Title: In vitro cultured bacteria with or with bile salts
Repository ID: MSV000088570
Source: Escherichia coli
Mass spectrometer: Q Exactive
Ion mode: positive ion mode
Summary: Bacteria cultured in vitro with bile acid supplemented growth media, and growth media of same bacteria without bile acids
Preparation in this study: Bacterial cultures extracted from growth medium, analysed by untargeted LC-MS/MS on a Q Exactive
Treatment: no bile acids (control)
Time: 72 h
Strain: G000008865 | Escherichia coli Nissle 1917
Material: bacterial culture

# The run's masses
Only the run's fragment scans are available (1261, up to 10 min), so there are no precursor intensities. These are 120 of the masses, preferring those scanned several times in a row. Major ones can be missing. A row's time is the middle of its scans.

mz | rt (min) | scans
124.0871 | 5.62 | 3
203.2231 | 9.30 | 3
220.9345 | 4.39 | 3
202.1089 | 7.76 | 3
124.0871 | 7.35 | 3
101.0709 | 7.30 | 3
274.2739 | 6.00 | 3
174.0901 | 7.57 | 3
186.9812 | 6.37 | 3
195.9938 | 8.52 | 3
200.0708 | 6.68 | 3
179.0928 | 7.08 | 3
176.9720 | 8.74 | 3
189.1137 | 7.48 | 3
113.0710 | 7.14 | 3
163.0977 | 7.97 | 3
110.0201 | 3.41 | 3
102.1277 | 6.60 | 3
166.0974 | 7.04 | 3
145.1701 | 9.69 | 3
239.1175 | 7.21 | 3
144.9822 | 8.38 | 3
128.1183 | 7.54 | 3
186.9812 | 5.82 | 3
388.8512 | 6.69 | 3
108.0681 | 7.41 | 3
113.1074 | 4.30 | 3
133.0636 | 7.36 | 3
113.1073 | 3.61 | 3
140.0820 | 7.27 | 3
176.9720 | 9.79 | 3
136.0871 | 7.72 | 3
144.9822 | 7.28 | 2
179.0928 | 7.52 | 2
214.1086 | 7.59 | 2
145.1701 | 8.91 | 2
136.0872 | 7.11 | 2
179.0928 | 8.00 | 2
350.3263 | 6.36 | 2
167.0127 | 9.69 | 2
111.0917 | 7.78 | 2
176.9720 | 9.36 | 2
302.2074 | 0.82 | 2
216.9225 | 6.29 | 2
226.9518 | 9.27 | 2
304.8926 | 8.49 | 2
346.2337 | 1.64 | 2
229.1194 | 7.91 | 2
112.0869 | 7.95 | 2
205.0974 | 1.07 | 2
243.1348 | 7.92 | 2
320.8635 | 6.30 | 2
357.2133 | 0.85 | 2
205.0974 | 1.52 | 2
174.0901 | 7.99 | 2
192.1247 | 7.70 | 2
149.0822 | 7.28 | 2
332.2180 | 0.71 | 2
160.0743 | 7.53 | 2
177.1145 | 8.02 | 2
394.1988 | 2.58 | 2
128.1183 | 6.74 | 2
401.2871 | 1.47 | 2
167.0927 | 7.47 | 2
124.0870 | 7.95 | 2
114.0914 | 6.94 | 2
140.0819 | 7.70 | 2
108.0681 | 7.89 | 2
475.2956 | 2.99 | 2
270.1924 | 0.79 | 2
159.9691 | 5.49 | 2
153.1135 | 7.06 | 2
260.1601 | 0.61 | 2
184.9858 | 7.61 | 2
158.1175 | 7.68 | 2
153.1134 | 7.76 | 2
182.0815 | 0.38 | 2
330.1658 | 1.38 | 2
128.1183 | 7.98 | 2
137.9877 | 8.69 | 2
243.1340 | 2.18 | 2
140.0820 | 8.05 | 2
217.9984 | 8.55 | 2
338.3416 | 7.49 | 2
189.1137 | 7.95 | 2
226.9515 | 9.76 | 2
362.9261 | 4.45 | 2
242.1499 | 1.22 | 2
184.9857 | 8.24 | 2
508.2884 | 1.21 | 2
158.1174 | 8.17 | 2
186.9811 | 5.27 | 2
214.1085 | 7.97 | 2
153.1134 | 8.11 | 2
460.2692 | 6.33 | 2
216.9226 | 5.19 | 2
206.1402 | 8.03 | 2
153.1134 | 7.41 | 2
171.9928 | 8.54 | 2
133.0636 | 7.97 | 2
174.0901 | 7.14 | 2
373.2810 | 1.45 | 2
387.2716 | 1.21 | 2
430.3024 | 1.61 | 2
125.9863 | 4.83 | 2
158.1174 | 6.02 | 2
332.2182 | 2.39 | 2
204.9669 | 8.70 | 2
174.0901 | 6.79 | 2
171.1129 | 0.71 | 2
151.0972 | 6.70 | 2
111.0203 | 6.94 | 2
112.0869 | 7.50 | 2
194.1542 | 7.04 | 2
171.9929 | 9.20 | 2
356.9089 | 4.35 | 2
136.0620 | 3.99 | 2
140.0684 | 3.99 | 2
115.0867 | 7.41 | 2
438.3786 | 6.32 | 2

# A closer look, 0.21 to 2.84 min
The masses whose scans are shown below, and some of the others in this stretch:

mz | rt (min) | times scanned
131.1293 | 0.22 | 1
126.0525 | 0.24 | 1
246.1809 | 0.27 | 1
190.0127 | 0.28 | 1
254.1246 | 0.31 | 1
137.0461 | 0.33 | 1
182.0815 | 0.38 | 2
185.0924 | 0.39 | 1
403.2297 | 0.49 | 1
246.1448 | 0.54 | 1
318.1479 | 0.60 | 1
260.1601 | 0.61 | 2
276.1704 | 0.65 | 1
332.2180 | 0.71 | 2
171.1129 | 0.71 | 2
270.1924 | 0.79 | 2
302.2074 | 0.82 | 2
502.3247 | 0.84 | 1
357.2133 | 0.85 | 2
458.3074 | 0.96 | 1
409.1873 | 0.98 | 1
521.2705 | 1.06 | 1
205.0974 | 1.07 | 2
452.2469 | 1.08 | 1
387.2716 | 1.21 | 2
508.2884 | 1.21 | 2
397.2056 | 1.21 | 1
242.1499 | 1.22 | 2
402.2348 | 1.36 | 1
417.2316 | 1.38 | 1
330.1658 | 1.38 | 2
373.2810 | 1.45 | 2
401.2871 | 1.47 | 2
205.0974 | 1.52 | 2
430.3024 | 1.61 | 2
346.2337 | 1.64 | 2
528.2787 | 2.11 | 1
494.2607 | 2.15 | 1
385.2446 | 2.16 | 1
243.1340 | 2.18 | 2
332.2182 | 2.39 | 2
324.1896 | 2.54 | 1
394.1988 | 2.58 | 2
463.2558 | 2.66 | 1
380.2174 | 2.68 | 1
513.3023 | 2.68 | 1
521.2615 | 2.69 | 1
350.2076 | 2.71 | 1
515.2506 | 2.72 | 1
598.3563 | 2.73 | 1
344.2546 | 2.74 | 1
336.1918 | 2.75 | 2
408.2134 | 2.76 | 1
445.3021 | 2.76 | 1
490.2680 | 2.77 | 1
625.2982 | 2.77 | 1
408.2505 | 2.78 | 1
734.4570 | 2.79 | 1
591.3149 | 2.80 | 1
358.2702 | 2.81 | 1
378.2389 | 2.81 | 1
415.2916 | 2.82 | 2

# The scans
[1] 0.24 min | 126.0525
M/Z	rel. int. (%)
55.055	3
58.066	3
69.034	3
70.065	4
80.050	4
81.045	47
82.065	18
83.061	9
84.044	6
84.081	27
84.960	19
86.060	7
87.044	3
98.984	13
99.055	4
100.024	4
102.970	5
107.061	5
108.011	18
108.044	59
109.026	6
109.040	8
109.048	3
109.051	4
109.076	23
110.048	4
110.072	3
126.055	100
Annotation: Ion C6H8NO2+, likely [M+H]+ of C6H7NO2; structure open.

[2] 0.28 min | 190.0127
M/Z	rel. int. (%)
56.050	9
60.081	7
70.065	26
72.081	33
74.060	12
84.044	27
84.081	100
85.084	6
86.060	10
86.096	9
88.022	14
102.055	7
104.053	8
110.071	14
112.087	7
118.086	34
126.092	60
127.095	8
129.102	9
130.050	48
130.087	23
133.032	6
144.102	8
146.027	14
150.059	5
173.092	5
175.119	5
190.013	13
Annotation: Not annotated.

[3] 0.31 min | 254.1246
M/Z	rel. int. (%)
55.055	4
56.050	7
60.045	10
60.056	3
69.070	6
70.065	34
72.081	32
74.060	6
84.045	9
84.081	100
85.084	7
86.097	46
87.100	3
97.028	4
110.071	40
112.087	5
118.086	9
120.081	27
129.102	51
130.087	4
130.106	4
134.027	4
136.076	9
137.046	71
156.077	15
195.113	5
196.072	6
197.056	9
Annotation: [M+NH4]+ of C10H12N4O3; best candidate, uncertain: Didanosine, O=c1nc[nH]c2c1ncn2C1CCC(CO)O1.
Candidates for C10H12N4O3 [M+NH4]+, with the chance of each: Didanosine, O=c1nc[nH]c2c1ncn2C1CCC(CO)O1: 0.62; none of these: 0.38
Fragment ions: 196.072 C8H10N3O3+ (C2H6N2 lost); 156.077 C6H10N3O2+ (C4H6N2O lost); 137.046 C5H5N4O+ (C5H11NO2 lost); 136.076 C8H10NO+ (C2H6N4O2 lost); 130.087 C6H12NO2+ (C4H4N4O lost); 129.102 C6H13N2O+ (C4H3N3O2 lost); 120.081 C8H10N+ (C2H6N4O3 lost); 118.086 C5H12NO2+ (C5H4N4O lost); 112.087 C5H10N3+ (C5H6N2O3 lost); 110.071 C5H8N3+ (C5H8N2O3 lost); 86.097 C5H12N+ (C5H4N4O3 lost); 84.081 C5H10N+ (C5H6N4O3 lost); 84.045 C4H6NO+ (C6H10N4O2 lost); 74.060 C3H8NO+ (C7H8N4O2 lost); 72.081 C4H10N+ (C6H6N4O3 lost); 70.065 C4H8N+ (C6H8N4O3 lost); 69.070 C5H9+ (C5H7N5O3 lost); 60.045 C2H6NO+ (C8H10N4O2 lost); 56.050 C3H6N+ (C7H10N4O3 lost)

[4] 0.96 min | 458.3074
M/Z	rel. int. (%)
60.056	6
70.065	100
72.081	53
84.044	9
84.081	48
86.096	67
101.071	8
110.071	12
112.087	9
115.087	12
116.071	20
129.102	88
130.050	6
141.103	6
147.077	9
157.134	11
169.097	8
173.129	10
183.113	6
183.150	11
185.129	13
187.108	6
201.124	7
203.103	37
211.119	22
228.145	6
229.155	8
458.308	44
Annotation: Best ion formula, uncertain: C20H40N7O5+.
Fragment ions: 458.308 C20H40N7O5+ (precursor); 229.155 C11H21N2O3+; 228.145 C9H18N5O2+; 211.119 C9H15N4O2+; 203.103 C8H15N2O4+; 201.124 C9H17N2O3+; 187.108 C8H15N2O3+; 185.129 C9H17N2O2+; 183.150 C10H19N2O+; 183.113 C9H15N2O2+; 173.129 C8H17N2O2+; 169.097 C8H13N2O2+; 157.134 C8H17N2O+; 147.077 C5H11N2O3+; 141.103 C7H13N2O+; 130.050 C5H8NO3+; 129.102 C6H13N2O+; 116.071 C5H10NO2+; 115.087 C5H11N2O+; 112.087 C5H10N3+; 110.071 C5H8N3+; 101.071 C4H9N2O+; 86.096 C5H12N+; 84.081 C5H10N+; 84.044 C4H6NO+; 72.081 C4H10N+; 70.065 C4H8N+

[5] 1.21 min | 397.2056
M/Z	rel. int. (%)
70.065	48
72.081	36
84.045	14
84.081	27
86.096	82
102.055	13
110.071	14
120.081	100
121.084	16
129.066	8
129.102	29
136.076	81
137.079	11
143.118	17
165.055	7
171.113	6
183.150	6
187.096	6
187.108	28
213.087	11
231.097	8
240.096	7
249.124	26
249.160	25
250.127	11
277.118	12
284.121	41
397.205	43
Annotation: Best ion formula, uncertain: C16H30N4NaO6+. Another ion of the same compound would help confirm this.
Fragment ions: 397.205 C16H30N4NaO6+ (precursor); 284.121 C10H19N3NaO5+ (C6H11NO lost); 277.118 C14H17N2O4+; 249.160 C14H21N2O2+; 249.124 C13H17N2O3+; 240.096 C8H15N3NaO4+ (C8H15NO2 lost); 231.097 C9H15N2O5+ (C7H15N2NaO lost); 213.087 C9H13N2O4+ (C7H17N2NaO2 lost); 187.108 C8H15N2O3+; 183.150 C10H19N2O+; 171.113 C8H15N2O2+; 165.055 C9H9O3+; 143.118 C7H15N2O+; 136.076 C8H10NO+; 129.102 C6H13N2O+; 129.066 C5H9N2O2+; 120.081 C8H10N+; 110.071 C5H8N3+; 102.055 C4H8NO2+; 86.096 C5H12N+; 84.081 C5H10N+; 84.045 C4H6NO+; 72.081 C4H10N+; 70.065 C4H8N+

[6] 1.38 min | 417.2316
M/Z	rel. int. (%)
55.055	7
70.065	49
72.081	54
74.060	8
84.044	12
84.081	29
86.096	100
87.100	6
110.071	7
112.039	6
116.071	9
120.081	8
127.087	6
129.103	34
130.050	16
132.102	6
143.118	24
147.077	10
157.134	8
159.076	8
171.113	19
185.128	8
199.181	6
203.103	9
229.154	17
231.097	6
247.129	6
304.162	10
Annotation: Fragments with one fitting formula: 171.113 C8H15N2O2+, 159.076 C6H11N2O3+, 157.134 C8H17N2O+, 147.077 C5H11N2O3+, 143.118 C7H15N2O+, 132.102 C6H14NO2+, 130.050 C5H8NO3+, 129.103 C6H13N2O+, 127.087 C6H11N2O+, 120.081 C8H10N+, 116.071 C5H10NO2+, 112.039 C5H6NO2+, 110.071 C5H8N3+, 86.096 C5H12N+, 84.081 C5H10N+, 84.044 C4H6NO+, 74.060 C3H8NO+, 72.081 C4H10N+, 70.065 C4H8N+, 55.055 C4H7+.

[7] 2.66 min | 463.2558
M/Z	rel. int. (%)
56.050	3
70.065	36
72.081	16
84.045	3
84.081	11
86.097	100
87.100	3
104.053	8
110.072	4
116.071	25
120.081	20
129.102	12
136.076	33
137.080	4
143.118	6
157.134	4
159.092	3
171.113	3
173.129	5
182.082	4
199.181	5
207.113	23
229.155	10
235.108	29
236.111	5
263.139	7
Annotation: Ion C23H35N4O6+, likely [M+H]+ of C23H34N4O6; structure open.
Fragment ions: 263.139 C14H19N2O3+; 235.108 C12H15N2O3+; 229.155 C11H21N2O3+; 207.113 C11H15N2O2+; 199.181 C11H23N2O+; 173.129 C8H17N2O2+; 143.118 C7H15N2O+; 136.076 C8H10NO+; 129.102 C6H13N2O+; 120.081 C8H10N+; 116.071 C5H10NO2+; 110.072 C5H8N3+; 86.097 C5H12N+; 84.081 C5H10N+; 72.081 C4H10N+; 70.065 C4H8N+

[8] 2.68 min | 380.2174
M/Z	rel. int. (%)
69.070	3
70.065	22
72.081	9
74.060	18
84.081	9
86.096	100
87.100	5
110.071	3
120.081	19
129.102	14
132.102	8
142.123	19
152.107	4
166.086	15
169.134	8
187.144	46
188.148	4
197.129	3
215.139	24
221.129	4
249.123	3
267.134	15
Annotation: [M+H]+ of C19H29N3O5; a weak lead is Thr-Ile-Phe, CCC(C)C(NC(=O)C(N)C(C)O)C(=O)NC(Cc1ccccc1)C(=O)O or something close to it. Likely class: Polypeptides.
Fragment ions: 267.134 C13H19N2O4+ (C6H11NO lost); 221.129 C12H17N2O2+ (C7H13NO3 lost); 215.139 C10H19N2O3+ (C9H11NO2 lost); 187.144 C9H19N2O2+ (C10H11NO3 lost); 169.134 C9H17N2O+; 166.086 C9H12NO2+; 152.107 C9H14NO+; 142.123 C8H16NO+; 132.102 C6H14NO2+; 129.102 C6H13N2O+; 120.081 C8H10N+; 86.096 C5H12N+; 84.081 C5H10N+; 74.060 C3H8NO+; 72.081 C4H10N+; 70.065 C4H8N+

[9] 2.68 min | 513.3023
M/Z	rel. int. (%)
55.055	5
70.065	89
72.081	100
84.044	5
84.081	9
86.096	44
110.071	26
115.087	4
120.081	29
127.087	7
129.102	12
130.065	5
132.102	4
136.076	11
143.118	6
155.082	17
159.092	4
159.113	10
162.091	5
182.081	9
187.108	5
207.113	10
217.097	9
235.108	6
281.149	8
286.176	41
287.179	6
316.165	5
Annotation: Fragments with one fitting formula: 155.082 C7H11N2O2+, 143.118 C7H15N2O+, 136.076 C8H10NO+, 129.102 C6H13N2O+, 127.087 C6H11N2O+, 120.081 C8H10N+, 110.071 C5H8N3+, 86.096 C5H12N+, 84.081 C5H10N+, 72.081 C4H10N+, 70.065 C4H8N+. Ranked ion formulas (unconfirmed): C23H41N6O7+ 0.08.

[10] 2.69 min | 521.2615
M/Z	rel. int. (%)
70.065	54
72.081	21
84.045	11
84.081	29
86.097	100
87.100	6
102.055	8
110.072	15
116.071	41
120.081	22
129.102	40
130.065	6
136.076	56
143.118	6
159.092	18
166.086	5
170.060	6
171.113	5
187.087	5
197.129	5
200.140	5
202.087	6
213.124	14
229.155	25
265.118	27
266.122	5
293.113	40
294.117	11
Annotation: Ion C25H37N4O8+, likely [M+H]+ of C25H36N4O8; structure open.
Fragment ions: 293.113 C14H17N2O5+; 265.118 C13H17N2O4+; 229.155 C11H21N2O3+; 213.124 C10H17N2O3+; 202.087 C12H12NO2+; 200.140 C9H18N3O2+; 197.129 C10H17N2O2+; 187.087 C11H11N2O+; 171.113 C8H15N2O2+; 170.060 C11H8NO+; 166.086 C9H12NO2+; 159.092 C10H11N2+; 143.118 C7H15N2O+; 136.076 C8H10NO+; 130.065 C9H8N+; 129.102 C6H13N2O+; 120.081 C8H10N+; 116.071 C5H10NO2+; 110.072 C5H8N3+; 102.055 C4H8NO2+; 86.097 C5H12N+; 84.081 C5H10N+; 84.045 C4H6NO+; 72.081 C4H10N+; 70.065 C4H8N+

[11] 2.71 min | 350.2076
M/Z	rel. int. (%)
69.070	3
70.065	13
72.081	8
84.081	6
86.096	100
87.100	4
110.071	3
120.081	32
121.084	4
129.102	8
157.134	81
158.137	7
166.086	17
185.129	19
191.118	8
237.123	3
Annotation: Ion C18H28N3O4+, likely [M+H]+ of C18H27N3O4; structure open. Likely class: Polypeptides.
Candidates for C18H27N3O4 [M+H]+, with the chance of each: Ala-Ile-Phe, CCC(C)C(NC(=O)C(C)N)C(=O)NC(Cc1ccccc1)C(=O)O: 0.08; Leu-Ala-Phe, CC(C)CC(N)C(=O)NC(C)C(=O)NC(Cc1ccccc1)C(=O)O: 0.05; none of these: 0.87
Fragment ions: 191.118 C11H15N2O+ (C7H13NO3 lost); 185.129 C9H17N2O2+ (C9H11NO2 lost); 166.086 C9H12NO2+ (C9H16N2O2 lost); 157.134 C8H17N2O+ (C10H11NO3 lost); 129.102 C6H13N2O+; 120.081 C8H10N+; 86.096 C5H12N+; 84.081 C5H10N+; 72.081 C4H10N+; 70.065 C4H8N+

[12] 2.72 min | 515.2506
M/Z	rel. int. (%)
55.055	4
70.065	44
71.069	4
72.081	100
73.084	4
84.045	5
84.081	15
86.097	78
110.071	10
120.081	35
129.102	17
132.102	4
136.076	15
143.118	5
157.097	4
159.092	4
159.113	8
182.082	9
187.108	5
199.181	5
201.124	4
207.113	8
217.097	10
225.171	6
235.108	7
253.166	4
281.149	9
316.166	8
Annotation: Best ion formula, uncertain: C24H36N4NaO7+. Another ion of the same compound would help confirm this.
Fragment ions: 316.166 C17H22N3O3+ (C7H14NNaO4 lost); 281.149 C14H21N2O4+; 235.108 C12H15N2O3+; 225.171 C11H21N4O+; 217.097 C12H13N2O2+; 207.113 C11H15N2O2+; 199.181 C11H23N2O+; 187.108 C8H15N2O3+; 182.082 C9H12NO3+; 159.113 C7H15N2O2+; 159.092 C10H11N2+; 143.118 C7H15N2O+; 136.076 C8H10NO+; 129.102 C6H13N2O+; 120.081 C8H10N+; 110.071 C5H8N3+; 86.097 C5H12N+; 84.081 C5H10N+; 84.045 C4H6NO+; 72.081 C4H10N+; 70.065 C4H8N+; 55.055 C4H7+

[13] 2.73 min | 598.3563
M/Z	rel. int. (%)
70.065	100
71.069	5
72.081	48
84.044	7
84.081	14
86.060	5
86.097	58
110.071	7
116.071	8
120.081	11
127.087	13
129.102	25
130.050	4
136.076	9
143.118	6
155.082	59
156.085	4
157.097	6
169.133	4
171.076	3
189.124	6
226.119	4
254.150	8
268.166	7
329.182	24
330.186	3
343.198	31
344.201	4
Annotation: Fragments with one fitting formula: 157.097 C7H13N2O2+, 155.082 C7H11N2O2+, 143.118 C7H15N2O+, 136.076 C8H10NO+, 129.102 C6H13N2O+, 127.087 C6H11N2O+, 120.081 C8H10N+, 116.071 C5H10NO2+, 110.071 C5H8N3+, 86.097 C5H12N+, 86.060 C4H8NO+, 84.081 C5H10N+, 84.044 C4H6NO+, 72.081 C4H10N+, 70.065 C4H8N+.

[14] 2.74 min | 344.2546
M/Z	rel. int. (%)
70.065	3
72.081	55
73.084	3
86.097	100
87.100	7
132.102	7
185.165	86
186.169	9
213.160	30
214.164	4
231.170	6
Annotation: Ion C17H34N3O4+, likely [M+H]+ of C17H33N3O4; structure open.
Candidates for C17H33N3O4 [M+H]+, with the chance of each: Val-Ile-Ile, CCC(C)C(NC(=O)C(NC(=O)C(N)C(C)C)C(C)CC)C(=O)O: 0.06; Val-Ile-Leu, CCC(C)C(NC(=O)C(N)C(C)C)C(=O)NC(CC(C)C)C(=O)O: 0.04; Val-Leu-Ile, CCC(C)C(NC(=O)C(CC(C)C)NC(=O)C(N)C(C)C)C(=O)O: 0.03; none of these: 0.87
Fragment ions: 231.170 C11H23N2O3+ (C6H11NO lost); 213.160 C11H21N2O2+ (C6H13NO2 lost); 185.165 C10H21N2O+ (C7H13NO3 lost); 132.102 C6H14NO2+; 86.097 C5H12N+; 72.081 C4H10N+

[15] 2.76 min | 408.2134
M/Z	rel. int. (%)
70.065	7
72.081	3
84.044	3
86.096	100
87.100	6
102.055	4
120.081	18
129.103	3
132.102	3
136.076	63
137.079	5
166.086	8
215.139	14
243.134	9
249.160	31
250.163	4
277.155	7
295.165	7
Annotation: Ion C20H30N3O6+, likely [M+H]+ of C20H29N3O6; structure open.
Candidates for C20H29N3O6 [M+H]+, with the chance of each: Glu-Leu-Phe, CC(C)CC(NC(=O)C(N)CCC(=O)O)C(=O)NC(Cc1ccccc1)C(=O)O: 0.08; Glu-Ile-Phe, CCC(C)C(NC(=O)C(N)CCC(=O)O)C(=O)NC(Cc1ccccc1)C(=O)O: 0.03; none of these: 0.89
Fragment ions: 295.165 C15H23N2O4+ (C5H7NO2 lost); 277.155 C15H21N2O3+ (C5H9NO3 lost); 249.160 C14H21N2O2+ (C6H9NO4 lost); 243.134 C11H19N2O4+ (C9H11NO2 lost); 215.139 C10H19N2O3+ (C10H11NO3 lost); 166.086 C9H12NO2+; 136.076 C8H10NO+; 120.081 C8H10N+; 86.096 C5H12N+; 70.065 C4H8N+

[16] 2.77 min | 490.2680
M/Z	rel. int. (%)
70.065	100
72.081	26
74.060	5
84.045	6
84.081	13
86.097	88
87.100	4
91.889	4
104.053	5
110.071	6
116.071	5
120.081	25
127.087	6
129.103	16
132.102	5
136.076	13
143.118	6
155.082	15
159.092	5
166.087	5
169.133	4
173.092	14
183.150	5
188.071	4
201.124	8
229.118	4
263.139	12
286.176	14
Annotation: Best ion formula, uncertain: C24H36N5O6+.
Fragment ions: 286.176 C13H24N3O4+; 263.139 C14H19N2O3+; 201.124 C9H17N2O3+; 183.150 C10H19N2O+; 173.092 C7H13N2O3+; 166.087 C9H12NO2+; 159.092 C10H11N2+; 155.082 C7H11N2O2+; 143.118 C7H15N2O+; 136.076 C8H10NO+; 132.102 C6H14NO2+; 129.103 C6H13N2O+; 127.087 C6H11N2O+; 120.081 C8H10N+; 116.071 C5H10NO2+; 110.071 C5H8N3+; 86.097 C5H12N+; 84.081 C5H10N+; 84.045 C4H6NO+; 74.060 C3H8NO+; 72.081 C4H10N+; 70.065 C4H8N+

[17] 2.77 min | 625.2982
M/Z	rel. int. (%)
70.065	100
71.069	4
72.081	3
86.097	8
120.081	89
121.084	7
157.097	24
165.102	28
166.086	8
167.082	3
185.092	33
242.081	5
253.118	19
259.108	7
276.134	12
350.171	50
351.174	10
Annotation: [M+H]+ of C31H40N6O8; a weak lead is NC(=O)CCC(NC(=O)C(N)Cc1ccccc1)C(=O)N1CCCC1C(=O)NC(CO)C(=O)NC(Cc1ccccc1)C(=O)O or something close to it.
Fragment ions: 350.171 C17H24N3O5+; 276.134 C14H18N3O3+; 259.108 C14H15N2O3+; 253.118 C12H17N2O4+; 242.081 C14H12NO3+; 185.092 C8H13N2O3+; 166.086 C9H12NO2+; 165.102 C9H13N2O+; 157.097 C7H13N2O2+; 120.081 C8H10N+; 86.097 C5H12N+; 70.065 C4H8N+

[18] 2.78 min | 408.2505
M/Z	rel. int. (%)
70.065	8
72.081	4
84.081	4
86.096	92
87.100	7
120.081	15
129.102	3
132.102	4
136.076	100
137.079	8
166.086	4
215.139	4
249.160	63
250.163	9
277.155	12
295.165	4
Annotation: [M+H]+ of C21H33N3O5; a weak lead is Tyr-Leu-Ile, CCC(C)C(NC(=O)C(CC(C)C)NC(=O)C(N)Cc1ccc(O)cc1)C(=O)O or something close to it.
Fragment ions: 295.165 C15H23N2O4+ (C6H11NO lost); 277.155 C15H21N2O3+ (C6H13NO2 lost); 249.160 C14H21N2O2+ (C7H13NO3 lost); 166.086 C9H12NO2+; 136.076 C8H10NO+; 120.081 C8H10N+; 86.096 C5H12N+; 70.065 C4H8N+

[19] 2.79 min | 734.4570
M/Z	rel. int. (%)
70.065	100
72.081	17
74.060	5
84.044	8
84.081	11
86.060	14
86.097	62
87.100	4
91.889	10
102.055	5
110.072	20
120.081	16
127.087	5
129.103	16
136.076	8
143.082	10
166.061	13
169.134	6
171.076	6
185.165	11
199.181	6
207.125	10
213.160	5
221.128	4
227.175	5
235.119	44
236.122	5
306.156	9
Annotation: Fragments with one fitting formula: 171.076 C7H11N2O3+, 143.082 C6H11N2O2+, 136.076 C8H10NO+, 129.103 C6H13N2O+, 120.081 C8H10N+, 110.072 C5H8N3+, 86.097 C5H12N+, 86.060 C4H8NO+, 84.081 C5H10N+, 84.044 C4H6NO+, 74.060 C3H8NO+, 72.081 C4H10N+, 70.065 C4H8N+.

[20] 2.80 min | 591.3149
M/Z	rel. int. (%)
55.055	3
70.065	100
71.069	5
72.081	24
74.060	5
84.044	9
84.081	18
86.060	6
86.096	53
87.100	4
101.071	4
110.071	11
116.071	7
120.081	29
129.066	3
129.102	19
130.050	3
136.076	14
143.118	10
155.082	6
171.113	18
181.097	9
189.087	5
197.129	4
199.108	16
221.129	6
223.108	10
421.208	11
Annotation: Fragments with one fitting formula: 155.082 C7H11N2O2+, 143.118 C7H15N2O+, 136.076 C8H10NO+, 129.102 C6H13N2O+, 120.081 C8H10N+, 116.071 C5H10NO2+, 110.071 C5H8N3+, 86.096 C5H12N+, 86.060 C4H8NO+, 84.081 C5H10N+, 84.044 C4H6NO+, 72.081 C4H10N+, 70.065 C4H8N+.

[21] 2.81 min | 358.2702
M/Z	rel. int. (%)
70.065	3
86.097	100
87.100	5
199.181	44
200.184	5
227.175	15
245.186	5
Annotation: Ion C18H36N3O4+, likely [M+H]+ of C18H35N3O4; structure open.
Candidates for C18H35N3O4 [M+H]+, with the chance of each: Leu-leu-leu, CC(C)CC(N)C(=O)NC(CC(C)C)C(=O)NC(CC(C)C)C(=O)O: 0.15; Ile-Ile-Ile, CCC(C)C(N)C(=O)NC(C(=O)NC(C(=O)O)C(C)CC)C(C)CC: 0.04; none of these: 0.81
Fragment ions: 245.186 C12H25N2O3+ (C6H11NO lost); 227.175 C12H23N2O2+ (C6H13NO2 lost); 199.181 C11H23N2O+ (C7H13NO3 lost); 86.097 C5H12N+

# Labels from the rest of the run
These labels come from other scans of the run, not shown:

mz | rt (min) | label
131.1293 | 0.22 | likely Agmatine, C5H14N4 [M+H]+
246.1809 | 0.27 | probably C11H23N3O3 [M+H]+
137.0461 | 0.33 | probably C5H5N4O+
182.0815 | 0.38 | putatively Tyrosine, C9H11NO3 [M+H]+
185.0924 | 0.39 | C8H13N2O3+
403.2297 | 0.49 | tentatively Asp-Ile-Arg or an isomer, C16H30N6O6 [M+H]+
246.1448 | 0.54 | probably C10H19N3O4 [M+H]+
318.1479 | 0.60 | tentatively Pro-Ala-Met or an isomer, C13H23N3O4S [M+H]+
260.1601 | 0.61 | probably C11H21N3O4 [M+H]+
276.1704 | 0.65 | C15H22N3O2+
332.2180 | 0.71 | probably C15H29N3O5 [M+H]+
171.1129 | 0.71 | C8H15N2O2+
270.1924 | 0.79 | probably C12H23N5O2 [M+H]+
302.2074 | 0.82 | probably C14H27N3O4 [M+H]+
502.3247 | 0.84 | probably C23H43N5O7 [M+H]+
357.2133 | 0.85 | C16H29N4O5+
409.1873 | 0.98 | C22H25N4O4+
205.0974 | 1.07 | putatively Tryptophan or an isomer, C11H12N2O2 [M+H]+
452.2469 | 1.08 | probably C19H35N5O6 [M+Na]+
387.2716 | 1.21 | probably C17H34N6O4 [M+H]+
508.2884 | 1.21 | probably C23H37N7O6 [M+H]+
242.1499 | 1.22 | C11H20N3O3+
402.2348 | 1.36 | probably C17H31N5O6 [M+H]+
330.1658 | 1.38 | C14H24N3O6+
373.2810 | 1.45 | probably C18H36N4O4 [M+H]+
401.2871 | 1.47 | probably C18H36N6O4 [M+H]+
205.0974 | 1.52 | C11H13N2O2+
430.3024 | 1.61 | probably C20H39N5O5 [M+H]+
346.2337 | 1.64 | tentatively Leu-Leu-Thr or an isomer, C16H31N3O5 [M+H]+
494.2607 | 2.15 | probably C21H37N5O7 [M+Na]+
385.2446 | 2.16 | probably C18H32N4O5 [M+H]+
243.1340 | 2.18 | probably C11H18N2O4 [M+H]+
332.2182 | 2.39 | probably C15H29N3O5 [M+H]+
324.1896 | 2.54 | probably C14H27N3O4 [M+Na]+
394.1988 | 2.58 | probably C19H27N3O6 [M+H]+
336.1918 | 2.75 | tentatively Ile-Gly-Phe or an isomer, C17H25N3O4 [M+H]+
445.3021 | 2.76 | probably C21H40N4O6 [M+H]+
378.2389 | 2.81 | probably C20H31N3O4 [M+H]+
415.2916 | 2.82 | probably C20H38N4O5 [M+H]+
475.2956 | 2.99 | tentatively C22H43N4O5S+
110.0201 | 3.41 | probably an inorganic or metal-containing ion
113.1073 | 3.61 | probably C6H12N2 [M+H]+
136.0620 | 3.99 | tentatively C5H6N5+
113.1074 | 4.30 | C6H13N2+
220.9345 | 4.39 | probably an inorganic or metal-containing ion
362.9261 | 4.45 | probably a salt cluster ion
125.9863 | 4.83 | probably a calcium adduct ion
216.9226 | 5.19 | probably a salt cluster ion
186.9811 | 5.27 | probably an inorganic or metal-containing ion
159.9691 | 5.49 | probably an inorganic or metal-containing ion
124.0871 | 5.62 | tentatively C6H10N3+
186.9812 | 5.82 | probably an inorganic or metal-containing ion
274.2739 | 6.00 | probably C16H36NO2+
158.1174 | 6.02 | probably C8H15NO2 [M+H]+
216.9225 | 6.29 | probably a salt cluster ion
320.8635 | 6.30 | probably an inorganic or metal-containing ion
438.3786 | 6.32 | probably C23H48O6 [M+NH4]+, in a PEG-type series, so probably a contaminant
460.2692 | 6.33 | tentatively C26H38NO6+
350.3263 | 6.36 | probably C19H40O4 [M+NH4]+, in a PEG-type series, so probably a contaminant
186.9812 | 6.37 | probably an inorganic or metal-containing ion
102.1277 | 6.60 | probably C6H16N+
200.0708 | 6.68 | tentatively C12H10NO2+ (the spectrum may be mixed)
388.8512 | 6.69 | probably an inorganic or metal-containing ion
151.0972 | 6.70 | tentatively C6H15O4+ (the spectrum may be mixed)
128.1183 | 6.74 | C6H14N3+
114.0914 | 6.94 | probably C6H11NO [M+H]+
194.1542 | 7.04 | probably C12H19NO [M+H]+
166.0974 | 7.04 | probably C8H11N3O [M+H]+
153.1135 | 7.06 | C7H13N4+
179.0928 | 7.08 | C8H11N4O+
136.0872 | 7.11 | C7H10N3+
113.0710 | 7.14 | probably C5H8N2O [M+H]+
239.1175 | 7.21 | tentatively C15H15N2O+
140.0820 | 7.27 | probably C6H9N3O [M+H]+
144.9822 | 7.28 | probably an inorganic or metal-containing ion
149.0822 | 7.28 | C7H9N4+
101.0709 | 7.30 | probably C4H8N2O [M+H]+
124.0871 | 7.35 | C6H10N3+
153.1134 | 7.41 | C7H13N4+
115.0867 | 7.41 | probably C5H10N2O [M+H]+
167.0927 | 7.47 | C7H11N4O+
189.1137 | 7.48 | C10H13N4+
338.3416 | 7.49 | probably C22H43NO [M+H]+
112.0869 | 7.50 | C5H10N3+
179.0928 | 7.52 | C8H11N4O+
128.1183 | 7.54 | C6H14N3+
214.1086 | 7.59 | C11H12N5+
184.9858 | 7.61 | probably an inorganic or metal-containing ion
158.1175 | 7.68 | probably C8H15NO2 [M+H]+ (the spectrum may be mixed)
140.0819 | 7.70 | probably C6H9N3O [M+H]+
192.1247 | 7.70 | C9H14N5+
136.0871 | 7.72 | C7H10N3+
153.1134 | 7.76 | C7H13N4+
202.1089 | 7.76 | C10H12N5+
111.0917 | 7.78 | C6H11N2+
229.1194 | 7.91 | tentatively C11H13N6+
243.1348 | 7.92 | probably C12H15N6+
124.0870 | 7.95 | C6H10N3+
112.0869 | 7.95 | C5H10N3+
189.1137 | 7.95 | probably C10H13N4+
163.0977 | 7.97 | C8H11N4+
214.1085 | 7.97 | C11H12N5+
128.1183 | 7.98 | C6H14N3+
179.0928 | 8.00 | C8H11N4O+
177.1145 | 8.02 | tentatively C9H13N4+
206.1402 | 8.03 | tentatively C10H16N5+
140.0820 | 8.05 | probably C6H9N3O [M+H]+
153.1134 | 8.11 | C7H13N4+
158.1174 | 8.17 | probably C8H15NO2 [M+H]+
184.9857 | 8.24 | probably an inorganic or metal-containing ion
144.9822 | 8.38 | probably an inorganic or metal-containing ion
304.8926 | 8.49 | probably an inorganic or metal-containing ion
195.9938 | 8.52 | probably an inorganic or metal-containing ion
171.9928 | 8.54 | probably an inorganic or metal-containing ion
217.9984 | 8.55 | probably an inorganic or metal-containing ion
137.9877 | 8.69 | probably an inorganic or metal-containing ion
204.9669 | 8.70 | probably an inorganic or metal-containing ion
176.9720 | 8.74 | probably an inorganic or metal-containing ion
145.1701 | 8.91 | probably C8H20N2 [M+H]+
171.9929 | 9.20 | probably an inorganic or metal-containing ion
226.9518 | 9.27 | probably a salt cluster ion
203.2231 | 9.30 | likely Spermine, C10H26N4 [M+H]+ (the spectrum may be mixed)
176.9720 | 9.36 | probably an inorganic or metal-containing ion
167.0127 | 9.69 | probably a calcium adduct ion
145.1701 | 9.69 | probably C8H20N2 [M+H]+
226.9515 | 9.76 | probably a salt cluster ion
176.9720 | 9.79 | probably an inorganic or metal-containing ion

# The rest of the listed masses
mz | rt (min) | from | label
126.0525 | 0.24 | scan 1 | probably C6H7NO2 [M+H]+
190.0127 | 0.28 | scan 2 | unknown
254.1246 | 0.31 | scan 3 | tentatively Didanosine, C10H12N4O3 [M+NH4]+
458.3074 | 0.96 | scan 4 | tentatively C20H40N7O5+
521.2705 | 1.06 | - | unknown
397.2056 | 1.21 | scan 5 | tentatively C16H30N4NaO6+
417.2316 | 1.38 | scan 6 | unknown
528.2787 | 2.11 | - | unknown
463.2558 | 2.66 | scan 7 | probably C23H34N4O6 [M+H]+
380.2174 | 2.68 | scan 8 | tentatively Thr-Ile-Phe or an isomer, C19H29N3O5 [M+H]+
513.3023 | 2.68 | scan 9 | unknown
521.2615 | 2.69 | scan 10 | probably C25H36N4O8 [M+H]+
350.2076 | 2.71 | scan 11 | probably C18H27N3O4 [M+H]+
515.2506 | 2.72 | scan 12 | tentatively C24H36N4NaO7+
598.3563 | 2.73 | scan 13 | unknown
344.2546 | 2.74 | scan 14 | probably C17H33N3O4 [M+H]+
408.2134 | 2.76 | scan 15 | probably C20H29N3O6 [M+H]+
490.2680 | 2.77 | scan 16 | tentatively C24H36N5O6+
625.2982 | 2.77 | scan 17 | tentatively NC(=O)CCC(NC(=O)C(N)Cc1ccccc1)C(=O)N1CCCC1C(=O)NC(CO)C(=O)NC(Cc1ccccc1)C(=O)O or an isomer, C31H40N6O8 [M+H]+
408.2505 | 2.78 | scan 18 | tentatively Tyr-Leu-Ile or an isomer, C21H33N3O5 [M+H]+
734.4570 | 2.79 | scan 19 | unknown
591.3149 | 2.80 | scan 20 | unknown
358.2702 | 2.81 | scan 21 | probably C18H35N3O4 [M+H]+
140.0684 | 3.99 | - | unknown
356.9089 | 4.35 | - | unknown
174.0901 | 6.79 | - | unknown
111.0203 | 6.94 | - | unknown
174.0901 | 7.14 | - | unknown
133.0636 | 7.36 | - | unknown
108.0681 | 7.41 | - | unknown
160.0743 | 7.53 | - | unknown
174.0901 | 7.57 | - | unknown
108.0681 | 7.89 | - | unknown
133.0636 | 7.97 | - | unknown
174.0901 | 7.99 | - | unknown